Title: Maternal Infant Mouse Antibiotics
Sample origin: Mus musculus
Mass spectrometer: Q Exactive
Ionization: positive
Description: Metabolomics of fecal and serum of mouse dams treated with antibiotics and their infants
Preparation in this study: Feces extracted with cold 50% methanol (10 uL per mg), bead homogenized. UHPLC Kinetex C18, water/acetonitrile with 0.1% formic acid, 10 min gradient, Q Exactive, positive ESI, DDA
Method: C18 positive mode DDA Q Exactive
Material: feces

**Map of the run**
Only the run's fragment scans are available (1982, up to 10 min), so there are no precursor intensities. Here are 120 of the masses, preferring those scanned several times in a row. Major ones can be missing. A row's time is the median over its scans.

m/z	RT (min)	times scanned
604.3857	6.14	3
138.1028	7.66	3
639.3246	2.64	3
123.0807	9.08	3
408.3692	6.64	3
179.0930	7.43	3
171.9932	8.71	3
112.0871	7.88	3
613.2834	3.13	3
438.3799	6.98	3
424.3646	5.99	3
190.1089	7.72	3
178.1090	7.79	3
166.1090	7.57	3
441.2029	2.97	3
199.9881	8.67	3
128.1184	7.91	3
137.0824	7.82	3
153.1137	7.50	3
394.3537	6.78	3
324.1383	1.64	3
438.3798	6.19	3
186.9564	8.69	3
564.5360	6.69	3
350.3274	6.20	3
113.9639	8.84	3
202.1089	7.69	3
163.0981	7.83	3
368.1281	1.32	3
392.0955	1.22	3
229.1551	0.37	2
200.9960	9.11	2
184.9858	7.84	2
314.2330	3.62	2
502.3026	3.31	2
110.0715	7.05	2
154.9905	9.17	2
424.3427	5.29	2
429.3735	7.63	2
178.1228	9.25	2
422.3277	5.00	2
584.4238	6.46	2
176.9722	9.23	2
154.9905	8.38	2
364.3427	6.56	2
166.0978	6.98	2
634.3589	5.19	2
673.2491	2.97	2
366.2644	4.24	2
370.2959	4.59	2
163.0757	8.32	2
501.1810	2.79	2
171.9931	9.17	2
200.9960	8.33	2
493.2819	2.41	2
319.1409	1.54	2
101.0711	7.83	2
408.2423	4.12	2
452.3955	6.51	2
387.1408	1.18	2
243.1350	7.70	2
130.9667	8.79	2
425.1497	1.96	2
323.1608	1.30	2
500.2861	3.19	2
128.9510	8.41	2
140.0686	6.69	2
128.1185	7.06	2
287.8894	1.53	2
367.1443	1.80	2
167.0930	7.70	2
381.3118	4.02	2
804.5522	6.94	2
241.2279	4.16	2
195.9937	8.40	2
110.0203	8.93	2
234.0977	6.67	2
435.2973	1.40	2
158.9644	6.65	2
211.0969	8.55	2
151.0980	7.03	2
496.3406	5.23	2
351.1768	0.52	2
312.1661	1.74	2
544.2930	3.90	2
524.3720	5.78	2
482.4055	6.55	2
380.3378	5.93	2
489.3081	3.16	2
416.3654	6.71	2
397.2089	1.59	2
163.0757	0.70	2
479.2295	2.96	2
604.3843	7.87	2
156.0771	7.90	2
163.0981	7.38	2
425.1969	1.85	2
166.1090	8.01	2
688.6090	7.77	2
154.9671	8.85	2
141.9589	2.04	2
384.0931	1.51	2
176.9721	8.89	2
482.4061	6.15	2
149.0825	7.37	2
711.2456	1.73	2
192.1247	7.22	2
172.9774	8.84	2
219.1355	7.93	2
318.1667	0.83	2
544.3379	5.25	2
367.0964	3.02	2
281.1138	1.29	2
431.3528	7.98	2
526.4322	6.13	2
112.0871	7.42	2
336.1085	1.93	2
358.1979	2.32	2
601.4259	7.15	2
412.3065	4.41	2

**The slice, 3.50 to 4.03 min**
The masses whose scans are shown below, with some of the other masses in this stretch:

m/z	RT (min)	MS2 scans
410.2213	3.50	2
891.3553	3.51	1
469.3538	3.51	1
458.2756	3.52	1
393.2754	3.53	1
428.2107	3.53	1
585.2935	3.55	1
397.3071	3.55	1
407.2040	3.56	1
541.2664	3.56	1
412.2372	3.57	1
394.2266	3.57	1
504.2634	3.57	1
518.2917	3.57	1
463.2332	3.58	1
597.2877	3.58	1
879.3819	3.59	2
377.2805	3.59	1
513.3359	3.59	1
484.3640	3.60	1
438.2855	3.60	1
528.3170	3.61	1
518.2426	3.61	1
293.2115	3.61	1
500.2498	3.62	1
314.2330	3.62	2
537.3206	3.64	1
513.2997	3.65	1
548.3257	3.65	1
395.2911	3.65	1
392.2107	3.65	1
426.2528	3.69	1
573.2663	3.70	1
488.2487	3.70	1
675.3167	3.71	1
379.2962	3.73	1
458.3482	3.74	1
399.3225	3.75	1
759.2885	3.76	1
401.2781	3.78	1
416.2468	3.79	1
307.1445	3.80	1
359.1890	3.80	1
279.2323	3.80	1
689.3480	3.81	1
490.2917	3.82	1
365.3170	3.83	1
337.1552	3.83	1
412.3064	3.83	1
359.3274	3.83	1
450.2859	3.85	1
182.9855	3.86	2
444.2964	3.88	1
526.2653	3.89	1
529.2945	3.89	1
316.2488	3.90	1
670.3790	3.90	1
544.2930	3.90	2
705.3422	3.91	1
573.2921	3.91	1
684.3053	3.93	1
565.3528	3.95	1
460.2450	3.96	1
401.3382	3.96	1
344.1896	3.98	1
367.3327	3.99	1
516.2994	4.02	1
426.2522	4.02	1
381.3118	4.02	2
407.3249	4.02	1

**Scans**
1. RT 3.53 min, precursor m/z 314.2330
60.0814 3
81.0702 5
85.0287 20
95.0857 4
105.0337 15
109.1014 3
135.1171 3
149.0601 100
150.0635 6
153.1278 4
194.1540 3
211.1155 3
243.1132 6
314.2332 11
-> Ion formula probably C17H32NO4+. (p = 0.59).
Peak assignments:
m/z 81.0702 C6H9+
m/z 85.0287 C4H5O2+
m/z 95.0857 C7H11+
m/z 105.0337 C7H5O+
m/z 149.0601 C9H9O2+
m/z 314.2332 C17H32NO4+ precursor

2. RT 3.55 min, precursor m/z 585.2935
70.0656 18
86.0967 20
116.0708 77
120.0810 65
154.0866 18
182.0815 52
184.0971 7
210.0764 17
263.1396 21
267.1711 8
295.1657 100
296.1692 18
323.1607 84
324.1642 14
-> C30H41N4O8+; most likely C30H40N4O8 as [M+H]+. No structure assigned. (p = 0.76).
Peak assignments:
m/z 70.0656 C4H8N+
m/z 86.0967 C5H12N+
m/z 116.0708 C5H10NO2+
m/z 120.0810 C8H10N+
m/z 154.0866 C8H12NO2+
m/z 182.0815 C9H12NO3+
m/z 184.0971 C9H14NO3+
m/z 210.0764 C10H12NO4+
m/z 263.1396 C14H19N2O3+
m/z 267.1711 C14H23N2O3+
m/z 295.1657 C15H23N2O4+
m/z 323.1607 C16H23N2O5+

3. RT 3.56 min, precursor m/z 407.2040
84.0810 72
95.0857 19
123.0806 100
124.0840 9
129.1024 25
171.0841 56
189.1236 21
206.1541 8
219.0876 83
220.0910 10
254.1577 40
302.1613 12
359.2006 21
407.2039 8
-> C18H35N2O4S2+; most likely C18H34N2O4S2 as [M+H]+. No structure assigned. (p = 0.92). Class: Carboxylic acids and derivatives.
Possible structures for C18H34N2O4S2 [M+H]+ (probability):
CSCCC(CCCCC(=O)NCCCCC(NC(C)=O)C(=O)O)SC (in silico): 0.12
none of these: 0.88
Peak assignments:
m/z 84.0810 C5H10N+
m/z 95.0857 C7H11+
m/z 123.0806 C8H11O+
m/z 129.1024 C6H13N2O+
m/z 171.0841 C9H15OS+
m/z 189.1236 C8H17N2O3+
m/z 206.1541 C13H20NO+
m/z 219.0876 C10H19OS2+
m/z 254.1577 C14H24NOS+
m/z 302.1613 C15H28NOS2+
m/z 359.2006 C17H31N2O4S+
m/z 407.2039 C18H35N2O4S2+ precursor

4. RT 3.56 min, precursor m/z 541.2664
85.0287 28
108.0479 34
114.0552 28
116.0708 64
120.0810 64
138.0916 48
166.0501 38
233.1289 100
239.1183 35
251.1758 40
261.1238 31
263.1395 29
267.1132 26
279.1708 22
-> By mass alone: 138.0916 C8H12NO+, 120.0810 C8H10N+, 116.0708 C5H10NO2+, 114.0552 C5H8NO2+, 85.0287 C4H5O2+. Possible markers: 120.0810 (phenylalanine immonium). Candidate ion formulas, none certain: C28H37N4O7+, score 0.28.

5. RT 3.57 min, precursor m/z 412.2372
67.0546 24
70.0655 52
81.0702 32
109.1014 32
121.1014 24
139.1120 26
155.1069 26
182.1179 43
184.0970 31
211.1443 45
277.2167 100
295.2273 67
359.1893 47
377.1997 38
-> Composition C18H38NO7S+; not identified further. (p = 0.92).
Peak assignments:
m/z 67.0546 C5H7+
m/z 81.0702 C6H9+
m/z 109.1014 C8H13+
m/z 121.1014 C9H13+
m/z 139.1120 C9H15O+
m/z 155.1069 C9H15O2+
m/z 182.1179 C10H16NO2+
m/z 184.0970 C9H14NO3+
m/z 359.1893 C18H31O5S+
m/z 377.1997 C18H33O6S+

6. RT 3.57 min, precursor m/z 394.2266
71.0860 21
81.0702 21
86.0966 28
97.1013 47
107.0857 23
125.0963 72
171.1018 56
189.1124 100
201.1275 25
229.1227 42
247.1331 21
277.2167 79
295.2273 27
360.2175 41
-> Ion formula probably C18H36NO6S+. Another ion of the same compound would help confirm this. (p = 0.90).
Peak assignments:
m/z 71.0860 C5H11+
m/z 81.0702 C6H9+
m/z 86.0966 C5H12N+
m/z 97.1013 C7H13+
m/z 107.0857 C8H11+
m/z 125.0963 C8H13O+
m/z 171.1018 C9H15O3+
m/z 189.1124 C9H17O4+
m/z 201.1275 C14H17O+
m/z 229.1227 C15H17O2+
m/z 247.1331 C15H19O3+
m/z 295.2273 C18H31O3+

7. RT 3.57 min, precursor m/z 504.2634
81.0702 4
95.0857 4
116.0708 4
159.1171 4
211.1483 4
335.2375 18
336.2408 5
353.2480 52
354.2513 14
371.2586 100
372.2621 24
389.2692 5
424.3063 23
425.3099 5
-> Ion formula probably C24H42NO8S+.

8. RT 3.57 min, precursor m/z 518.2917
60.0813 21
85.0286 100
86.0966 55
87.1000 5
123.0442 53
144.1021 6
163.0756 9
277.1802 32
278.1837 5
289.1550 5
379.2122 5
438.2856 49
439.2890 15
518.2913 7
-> By mass alone: 144.1021 C7H14NO2+, 123.0442 C7H7O2+, 86.0966 C5H12N+, 85.0286 C4H5O2+, 60.0813 C3H10N+. Possible markers: 86.0966 (leucine or isoleucine immonium), 85.0286 (the acylcarnitine marker).

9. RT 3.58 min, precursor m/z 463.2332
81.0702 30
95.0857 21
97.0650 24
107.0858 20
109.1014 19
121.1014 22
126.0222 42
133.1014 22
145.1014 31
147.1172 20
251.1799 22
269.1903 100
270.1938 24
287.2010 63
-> Ion formula probably C25H35O8+. (p = 0.83).
Possible structures for C25H34O8 [M+H]+ (probability):
CC12CCC3C(CC=C4C=C(OC5OC(C(=O)O)C(O)C(O)C5O)CCC43C)C1CCC2=O: 0.15
6-dehydrotestosterone 17-glucosiduronic acid, CC12CCC(=O)C=C1C=CC1C2CCC2(C)C(OC3OC(C(=O)O)C(O)C(O)C3O)CCC12: 0.09
none of these: 0.76
Peak assignments:
m/z 81.0702 C6H9+
m/z 95.0857 C7H11+
m/z 97.0650 C6H9O+
m/z 107.0858 C8H11+
m/z 109.1014 C8H13+
m/z 121.1014 C9H13+
m/z 133.1014 C10H13+
m/z 145.1014 C11H13+
m/z 147.1172 C11H15+
m/z 251.1799 C19H23+
m/z 269.1903 C19H25O+
m/z 287.2010 C19H27O2+

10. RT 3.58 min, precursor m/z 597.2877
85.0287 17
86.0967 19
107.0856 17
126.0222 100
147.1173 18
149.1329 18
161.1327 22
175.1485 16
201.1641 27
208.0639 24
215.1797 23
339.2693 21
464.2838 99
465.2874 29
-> Likely Taurochenodeoxycholic acid 3-sulfate, CC(CCC(=O)NCCS(=O)(=O)O)C1CCC2C3C(O)CC4CC(OS(=O)(=O)O)CCC4(C)C3CCC12C or a close isomer (C26H45NO9S2, [M+NH4]+). (p = 0.88).
Possible structures for C26H45NO9S2 [M+NH4]+ (probability):
Taurochenodeoxycholic acid 3-sulfate, CC(CCC(=O)NCCS(=O)(=O)O)C1CCC2C3C(O)CC4CC(OS(=O)(=O)O)CCC4(C)C3CCC12C: 0.37
Taurochenodeoxycholic acid 7-sulfate, CC(CCC(=O)NCCS(=O)(=O)O)C1CCC2C3C(OS(=O)(=O)O)CC4CC(O)CCC4(C)C3CCC12C: 0.12
taurodeoxycholic acid 3-sulfate, CC(CCC(=O)NCCS(=O)(=O)O)C1CCC2C3CCC4CC(OS(=O)(=O)O)CCC4(C)C3CC(O)C12C: 0.09
none of these: 0.42
Peak assignments:
m/z 85.0287 C4H5O2+
m/z 86.0967 C5H12N+
m/z 107.0856 C8H11+
m/z 126.0222 C2H8NO3S+
m/z 147.1173 C11H15+
m/z 149.1329 C11H17+
m/z 161.1327 C12H17+
m/z 175.1485 C13H19+
m/z 201.1641 C15H21+
m/z 208.0639 C7H14NO4S+
m/z 215.1797 C16H23+
m/z 339.2693 C24H35O+

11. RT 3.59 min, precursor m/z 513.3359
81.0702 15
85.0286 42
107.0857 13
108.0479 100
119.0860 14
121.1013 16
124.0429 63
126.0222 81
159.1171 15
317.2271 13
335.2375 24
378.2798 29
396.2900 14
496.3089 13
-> Ion formula probably C27H49N2O5S+. (p = 0.51).
Possible structures for C27H45NO5S [M+NH4]+ (probability):
CC(CCC(=O)NCCS(=O)(=O)O)C1CCC2C3CCC4CC(C=O)CCC4(C)C3CCC12C (in silico): 0.12
none of these: 0.88
Peak assignments:
m/z 81.0702 C6H9+
m/z 85.0286 C4H5O2+
m/z 107.0857 C8H11+
m/z 108.0479 C3H10NOS+
m/z 119.0860 C9H11+
m/z 121.1013 C9H13+
m/z 124.0429 C3H10NO2S+
m/z 126.0222 C2H8NO3S+
m/z 159.1171 C12H15+
m/z 378.2798 C26H36NO+
m/z 396.2900 C26H38NO2+
m/z 496.3089 C27H46NO5S+

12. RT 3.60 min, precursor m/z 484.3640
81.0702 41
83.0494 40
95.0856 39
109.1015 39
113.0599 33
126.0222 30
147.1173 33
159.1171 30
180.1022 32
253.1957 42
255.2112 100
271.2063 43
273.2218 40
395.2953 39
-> Composition C27H50NO6+; not identified further. (p = 0.91).
Peak assignments:
m/z 81.0702 C6H9+
m/z 83.0494 C5H7O+
m/z 95.0856 C7H11+
m/z 109.1015 C8H13+
m/z 113.0599 C6H9O2+
m/z 147.1173 C11H15+
m/z 159.1171 C12H15+
m/z 180.1022 C10H14NO2+
m/z 253.1957 C19H25+
m/z 255.2112 C19H27+
m/z 395.2953 C27H39O2+

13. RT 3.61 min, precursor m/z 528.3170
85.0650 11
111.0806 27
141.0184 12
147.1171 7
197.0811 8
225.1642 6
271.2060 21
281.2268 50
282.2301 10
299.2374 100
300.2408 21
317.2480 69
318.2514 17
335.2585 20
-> C27H46NO9+; most likely C27H42O9 as [M+NH4]+. No structure assigned. (p = 0.95).
Possible structures for C27H42O9 [M+NH4]+ (probability):
17alpha-hydroxypregnanolone glucuronide, CC(=O)C1(O)CCC2C3CCC4CC(OC5OC(C(=O)O)C(O)C(O)C5O)CCC4(C)C3CCC21C: 0.10
none of these: 0.90
Peak assignments:
m/z 85.0650 C5H9O+
m/z 111.0806 C7H11O+
m/z 141.0184 C6H5O4+
m/z 147.1171 C11H15+
m/z 197.0811 C10H13O4+
m/z 225.1642 C17H21+
m/z 271.2060 C19H27O+
m/z 281.2268 C21H29+
m/z 299.2374 C21H31O+
m/z 317.2480 C21H33O2+
m/z 335.2585 C21H35O3+

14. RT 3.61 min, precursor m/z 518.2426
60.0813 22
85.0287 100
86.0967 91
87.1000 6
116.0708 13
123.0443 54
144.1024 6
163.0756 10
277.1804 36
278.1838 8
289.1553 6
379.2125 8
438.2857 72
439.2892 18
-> C24H40NO9S+; most likely C24H39NO9S as [M+H]+. No structure assigned. (p = 0.80).
Peak assignments:
m/z 60.0813 C3H10N+
m/z 85.0287 C4H5O2+
m/z 86.0967 C5H12N+
m/z 116.0708 C5H10NO2+
m/z 123.0443 C7H7O2+
m/z 144.1024 C7H14NO2+
m/z 163.0756 C10H11O2+
m/z 277.1804 C17H25O3+
m/z 379.2125 C21H31O6+
m/z 438.2857 C24H40NO6+

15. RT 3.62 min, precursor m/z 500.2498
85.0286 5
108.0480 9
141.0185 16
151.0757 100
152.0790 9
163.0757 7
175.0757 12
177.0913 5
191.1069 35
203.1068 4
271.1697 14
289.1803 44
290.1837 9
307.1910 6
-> C24H38NO10+; most likely C24H34O10 as [M+NH4]+. No structure assigned. (p = 0.99).
Peak assignments:
m/z 85.0286 C4H5O2+
m/z 141.0185 C6H5O4+
m/z 151.0757 C9H11O2+
m/z 163.0757 C10H11O2+
m/z 175.0757 C11H11O2+
m/z 177.0913 C11H13O2+
m/z 191.1069 C12H15O2+
m/z 203.1068 C13H15O2+
m/z 271.1697 C18H23O2+
m/z 289.1803 C18H25O3+
m/z 307.1910 C18H27O4+

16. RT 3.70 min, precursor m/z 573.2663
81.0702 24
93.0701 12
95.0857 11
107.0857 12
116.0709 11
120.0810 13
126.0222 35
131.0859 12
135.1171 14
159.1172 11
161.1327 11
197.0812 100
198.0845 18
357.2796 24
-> By mass alone: 161.1327 C12H17+, 159.1172 C12H15+, 135.1171 C10H15+, 131.0859 C10H11+, 120.0810 C8H10N+, 116.0709 C5H10NO2+, 107.0857 C8H11+, 95.0857 C7H11+, 93.0701 C7H9+, 81.0702 C6H9+.

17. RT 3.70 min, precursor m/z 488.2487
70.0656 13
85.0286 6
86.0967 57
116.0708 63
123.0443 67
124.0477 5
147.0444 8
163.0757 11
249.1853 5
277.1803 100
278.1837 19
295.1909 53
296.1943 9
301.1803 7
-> Composition C23H38NO10+; not identified further. (p = 0.98).
Peak assignments:
m/z 85.0286 C4H5O2+
m/z 123.0443 C7H7O2+
m/z 147.0444 C9H7O2+
m/z 163.0757 C10H11O2+
m/z 249.1853 C16H25O2+
m/z 277.1803 C17H25O3+
m/z 295.1909 C17H27O4+

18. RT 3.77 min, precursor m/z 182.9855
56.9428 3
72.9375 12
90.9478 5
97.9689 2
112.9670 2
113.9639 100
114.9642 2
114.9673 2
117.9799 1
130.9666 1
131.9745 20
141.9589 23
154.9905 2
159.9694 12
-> Reads as inorganic or metal-containing ion. (p = 0.80)

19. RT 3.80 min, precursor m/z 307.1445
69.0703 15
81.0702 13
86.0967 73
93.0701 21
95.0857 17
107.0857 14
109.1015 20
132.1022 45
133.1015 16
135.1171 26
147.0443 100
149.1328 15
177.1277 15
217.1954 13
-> C19H19N2O2+; most likely C19H18N2O2 as [M+H]+. No structure assigned. (p = 0.97).
Peak assignments:
m/z 69.0703 C5H9+
m/z 81.0702 C6H9+
m/z 86.0967 C5H12N+
m/z 93.0701 C7H9+
m/z 95.0857 C7H11+
m/z 107.0857 C8H11+
m/z 109.1015 C8H13+
m/z 133.1015 C10H13+
m/z 147.0443 C9H7O2+

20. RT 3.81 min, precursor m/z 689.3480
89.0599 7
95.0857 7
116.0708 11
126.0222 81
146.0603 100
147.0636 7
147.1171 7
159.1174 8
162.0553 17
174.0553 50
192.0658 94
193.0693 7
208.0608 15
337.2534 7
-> By mass alone: 159.1174 C12H15+, 147.1171 C11H15+, 116.0708 C5H10NO2+, 95.0857 C7H11+, 89.0599 C4H9O2+.

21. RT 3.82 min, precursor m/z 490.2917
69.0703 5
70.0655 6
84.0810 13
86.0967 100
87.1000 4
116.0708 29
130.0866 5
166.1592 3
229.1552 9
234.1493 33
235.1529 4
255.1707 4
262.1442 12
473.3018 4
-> C26H40N3O6+; most likely C26H39N3O6 as [M+H]+. No structure assigned. (p = 0.96).
Peak assignments:
m/z 69.0703 C5H9+
m/z 70.0655 C4H8N+
m/z 84.0810 C5H10N+
m/z 86.0967 C5H12N+
m/z 116.0708 C5H10NO2+
m/z 130.0866 C6H12NO2+
m/z 229.1552 C11H21N2O3+
m/z 234.1493 C14H20NO2+
m/z 262.1442 C15H20NO3+

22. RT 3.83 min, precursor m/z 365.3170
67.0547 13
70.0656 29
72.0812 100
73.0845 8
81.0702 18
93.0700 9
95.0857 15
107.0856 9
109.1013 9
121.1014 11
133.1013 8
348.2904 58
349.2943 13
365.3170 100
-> Composition C22H41N2O2+; not identified further. (p = 0.99).
Peak assignments:
m/z 67.0547 C5H7+
m/z 70.0656 C4H8N+
m/z 72.0812 C4H10N+
m/z 81.0702 C6H9+
m/z 93.0700 C7H9+
m/z 95.0857 C7H11+
m/z 107.0856 C8H11+
m/z 109.1013 C8H13+
m/z 121.1014 C9H13+
m/z 133.1013 C10H13+
m/z 348.2904 C22H38NO2+
m/z 365.3170 C22H41N2O2+ precursor

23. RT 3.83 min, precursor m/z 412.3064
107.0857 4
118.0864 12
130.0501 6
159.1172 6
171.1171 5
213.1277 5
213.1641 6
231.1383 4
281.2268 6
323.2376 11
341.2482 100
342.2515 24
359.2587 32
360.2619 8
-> Composition C23H42NO5+; not identified further. (p = 1.00).
Peak assignments:
m/z 107.0857 C8H11+
m/z 159.1172 C12H15+
m/z 171.1171 C13H15+
m/z 213.1277 C15H17O+
m/z 213.1641 C16H21+
m/z 281.2268 C21H29+
m/z 323.2376 C23H31O+
m/z 341.2482 C23H33O2+
m/z 359.2587 C23H35O3+

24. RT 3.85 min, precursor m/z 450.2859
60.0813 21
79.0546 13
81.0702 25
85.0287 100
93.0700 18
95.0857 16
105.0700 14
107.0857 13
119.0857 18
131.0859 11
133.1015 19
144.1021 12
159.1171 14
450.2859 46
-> Composition C25H40NO6+; not identified further. (p = 1.00).
Peak assignments:
m/z 60.0813 C3H10N+
m/z 79.0546 C6H7+
m/z 81.0702 C6H9+
m/z 85.0287 C4H5O2+
m/z 93.0700 C7H9+
m/z 95.0857 C7H11+
m/z 105.0700 C8H9+
m/z 107.0857 C8H11+
m/z 119.0857 C9H11+
m/z 131.0859 C10H11+
m/z 133.1015 C10H13+
m/z 144.1021 C7H14NO2+
m/z 159.1171 C12H15+
m/z 450.2859 C25H40NO6+ precursor

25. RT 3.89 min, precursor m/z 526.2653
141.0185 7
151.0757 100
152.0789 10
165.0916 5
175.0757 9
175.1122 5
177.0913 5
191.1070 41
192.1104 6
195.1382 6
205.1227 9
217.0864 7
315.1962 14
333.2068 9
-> C26H40NO10+; most likely C26H36O10 as [M+NH4]+. No structure assigned. (p = 0.98). Class: Organooxygen compounds.
Peak assignments:
m/z 141.0185 C6H5O4+
m/z 151.0757 C9H11O2+
m/z 165.0916 C10H13O2+
m/z 175.0757 C11H11O2+
m/z 175.1122 C12H15O+
m/z 177.0913 C11H13O2+
m/z 191.1070 C12H15O2+
m/z 195.1382 C12H19O2+
m/z 205.1227 C13H17O2+
m/z 217.0864 C13H13O3+
m/z 315.1962 C20H27O3+
m/z 333.2068 C20H29O4+

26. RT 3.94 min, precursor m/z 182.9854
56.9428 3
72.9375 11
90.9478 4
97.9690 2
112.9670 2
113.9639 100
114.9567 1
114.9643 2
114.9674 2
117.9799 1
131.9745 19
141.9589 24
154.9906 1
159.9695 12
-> Reads as inorganic or metal-containing ion. (p = 0.80)

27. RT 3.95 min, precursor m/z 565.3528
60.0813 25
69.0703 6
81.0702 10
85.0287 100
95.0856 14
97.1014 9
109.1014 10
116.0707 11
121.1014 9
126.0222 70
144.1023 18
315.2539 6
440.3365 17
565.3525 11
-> C27H53N2O8S+; most likely C27H52N2O8S as [M+H]+. No structure assigned. (p = 0.91).
Possible structures for C27H52N2O8S [M+H]+ (probability):
C[N+](C)(C)CC(CC(=O)[O-])OC(=O)CCCCCCCCCCCCCCCCC(=O)NCCS(=O)(=O)O (in silico): 0.22
none of these: 0.78
Peak assignments:
m/z 60.0813 C3H10N+
m/z 69.0703 C5H9+
m/z 81.0702 C6H9+
m/z 85.0287 C4H5O2+
m/z 95.0856 C7H11+
m/z 97.1014 C7H13+
m/z 109.1014 C8H13+
m/z 116.0707 C5H10NO2+
m/z 121.1014 C9H13+
m/z 126.0222 C2H8NO3S+
m/z 144.1023 C7H14NO2+
m/z 315.2539 C18H35O4+
m/z 440.3365 C25H46NO5+
m/z 565.3525 C27H53N2O8S+ precursor

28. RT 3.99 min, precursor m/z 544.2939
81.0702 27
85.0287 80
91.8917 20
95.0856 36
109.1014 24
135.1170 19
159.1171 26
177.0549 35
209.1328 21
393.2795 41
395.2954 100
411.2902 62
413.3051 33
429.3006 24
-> By mass alone: 159.1171 C12H15+, 135.1170 C10H15+, 109.1014 C8H13+, 95.0856 C7H11+, 85.0287 C4H5O2+, 81.0702 C6H9+.

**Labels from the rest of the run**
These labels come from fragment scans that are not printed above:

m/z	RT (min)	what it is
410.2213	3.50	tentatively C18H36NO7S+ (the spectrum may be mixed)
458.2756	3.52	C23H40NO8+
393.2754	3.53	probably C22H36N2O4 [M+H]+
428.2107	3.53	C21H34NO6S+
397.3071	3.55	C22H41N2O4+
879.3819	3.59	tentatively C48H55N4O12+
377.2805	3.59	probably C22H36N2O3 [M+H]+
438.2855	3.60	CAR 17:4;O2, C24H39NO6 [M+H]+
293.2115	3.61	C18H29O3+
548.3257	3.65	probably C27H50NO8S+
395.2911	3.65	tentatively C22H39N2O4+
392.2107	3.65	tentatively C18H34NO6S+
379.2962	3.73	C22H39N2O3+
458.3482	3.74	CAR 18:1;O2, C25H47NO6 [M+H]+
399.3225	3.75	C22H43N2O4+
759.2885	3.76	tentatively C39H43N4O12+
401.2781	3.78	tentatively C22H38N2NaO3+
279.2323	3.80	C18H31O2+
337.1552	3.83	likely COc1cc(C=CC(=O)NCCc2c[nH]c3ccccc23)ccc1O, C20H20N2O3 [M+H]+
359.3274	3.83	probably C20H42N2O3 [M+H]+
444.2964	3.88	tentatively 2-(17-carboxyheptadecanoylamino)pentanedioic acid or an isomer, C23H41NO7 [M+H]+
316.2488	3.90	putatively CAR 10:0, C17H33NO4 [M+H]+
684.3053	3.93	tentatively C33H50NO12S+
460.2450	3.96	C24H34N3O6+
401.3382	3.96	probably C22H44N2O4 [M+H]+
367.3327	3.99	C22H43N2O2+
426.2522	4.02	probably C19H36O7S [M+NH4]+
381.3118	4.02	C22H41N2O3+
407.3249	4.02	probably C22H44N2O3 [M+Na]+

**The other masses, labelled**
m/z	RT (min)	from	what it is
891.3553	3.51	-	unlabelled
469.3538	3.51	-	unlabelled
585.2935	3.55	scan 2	probably C30H40N4O8 [M+H]+
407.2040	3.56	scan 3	probably C18H34N2O4S2 [M+H]+
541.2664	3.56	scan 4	unlabelled
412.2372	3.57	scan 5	C18H38NO7S+
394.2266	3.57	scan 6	tentatively C18H36NO6S+
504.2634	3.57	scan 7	tentatively C24H42NO8S+
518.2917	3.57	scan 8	unlabelled
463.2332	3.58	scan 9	tentatively C25H35O8+
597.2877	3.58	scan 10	likely Taurochenodeoxycholic acid 3-sulfate or an isomer, C26H45NO9S2 [M+NH4]+
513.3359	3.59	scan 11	tentatively C27H49N2O5S+
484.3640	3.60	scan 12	C27H50NO6+
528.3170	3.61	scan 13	probably C27H42O9 [M+NH4]+
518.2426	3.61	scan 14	probably C24H39NO9S [M+H]+
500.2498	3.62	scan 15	probably C24H34O10 [M+NH4]+
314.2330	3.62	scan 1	tentatively C17H32NO4+
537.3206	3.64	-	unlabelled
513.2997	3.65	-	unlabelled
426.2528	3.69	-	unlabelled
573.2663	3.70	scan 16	unlabelled
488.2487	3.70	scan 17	C23H38NO10+
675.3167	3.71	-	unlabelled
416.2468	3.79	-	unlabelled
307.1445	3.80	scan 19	probably C19H18N2O2 [M+H]+
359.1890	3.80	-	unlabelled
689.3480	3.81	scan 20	unlabelled
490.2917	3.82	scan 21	probably C26H39N3O6 [M+H]+
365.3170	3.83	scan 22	C22H41N2O2+
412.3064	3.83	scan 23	C23H42NO5+
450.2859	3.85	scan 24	C25H40NO6+
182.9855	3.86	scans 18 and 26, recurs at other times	probably an inorganic or metal-containing ion (perhaps background, or a peak's tail)
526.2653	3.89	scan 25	probably C26H36O10 [M+NH4]+
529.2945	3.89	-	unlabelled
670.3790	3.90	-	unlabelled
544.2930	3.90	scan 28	unlabelled
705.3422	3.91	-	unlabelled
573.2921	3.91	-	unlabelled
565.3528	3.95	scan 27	probably C27H52N2O8S [M+H]+
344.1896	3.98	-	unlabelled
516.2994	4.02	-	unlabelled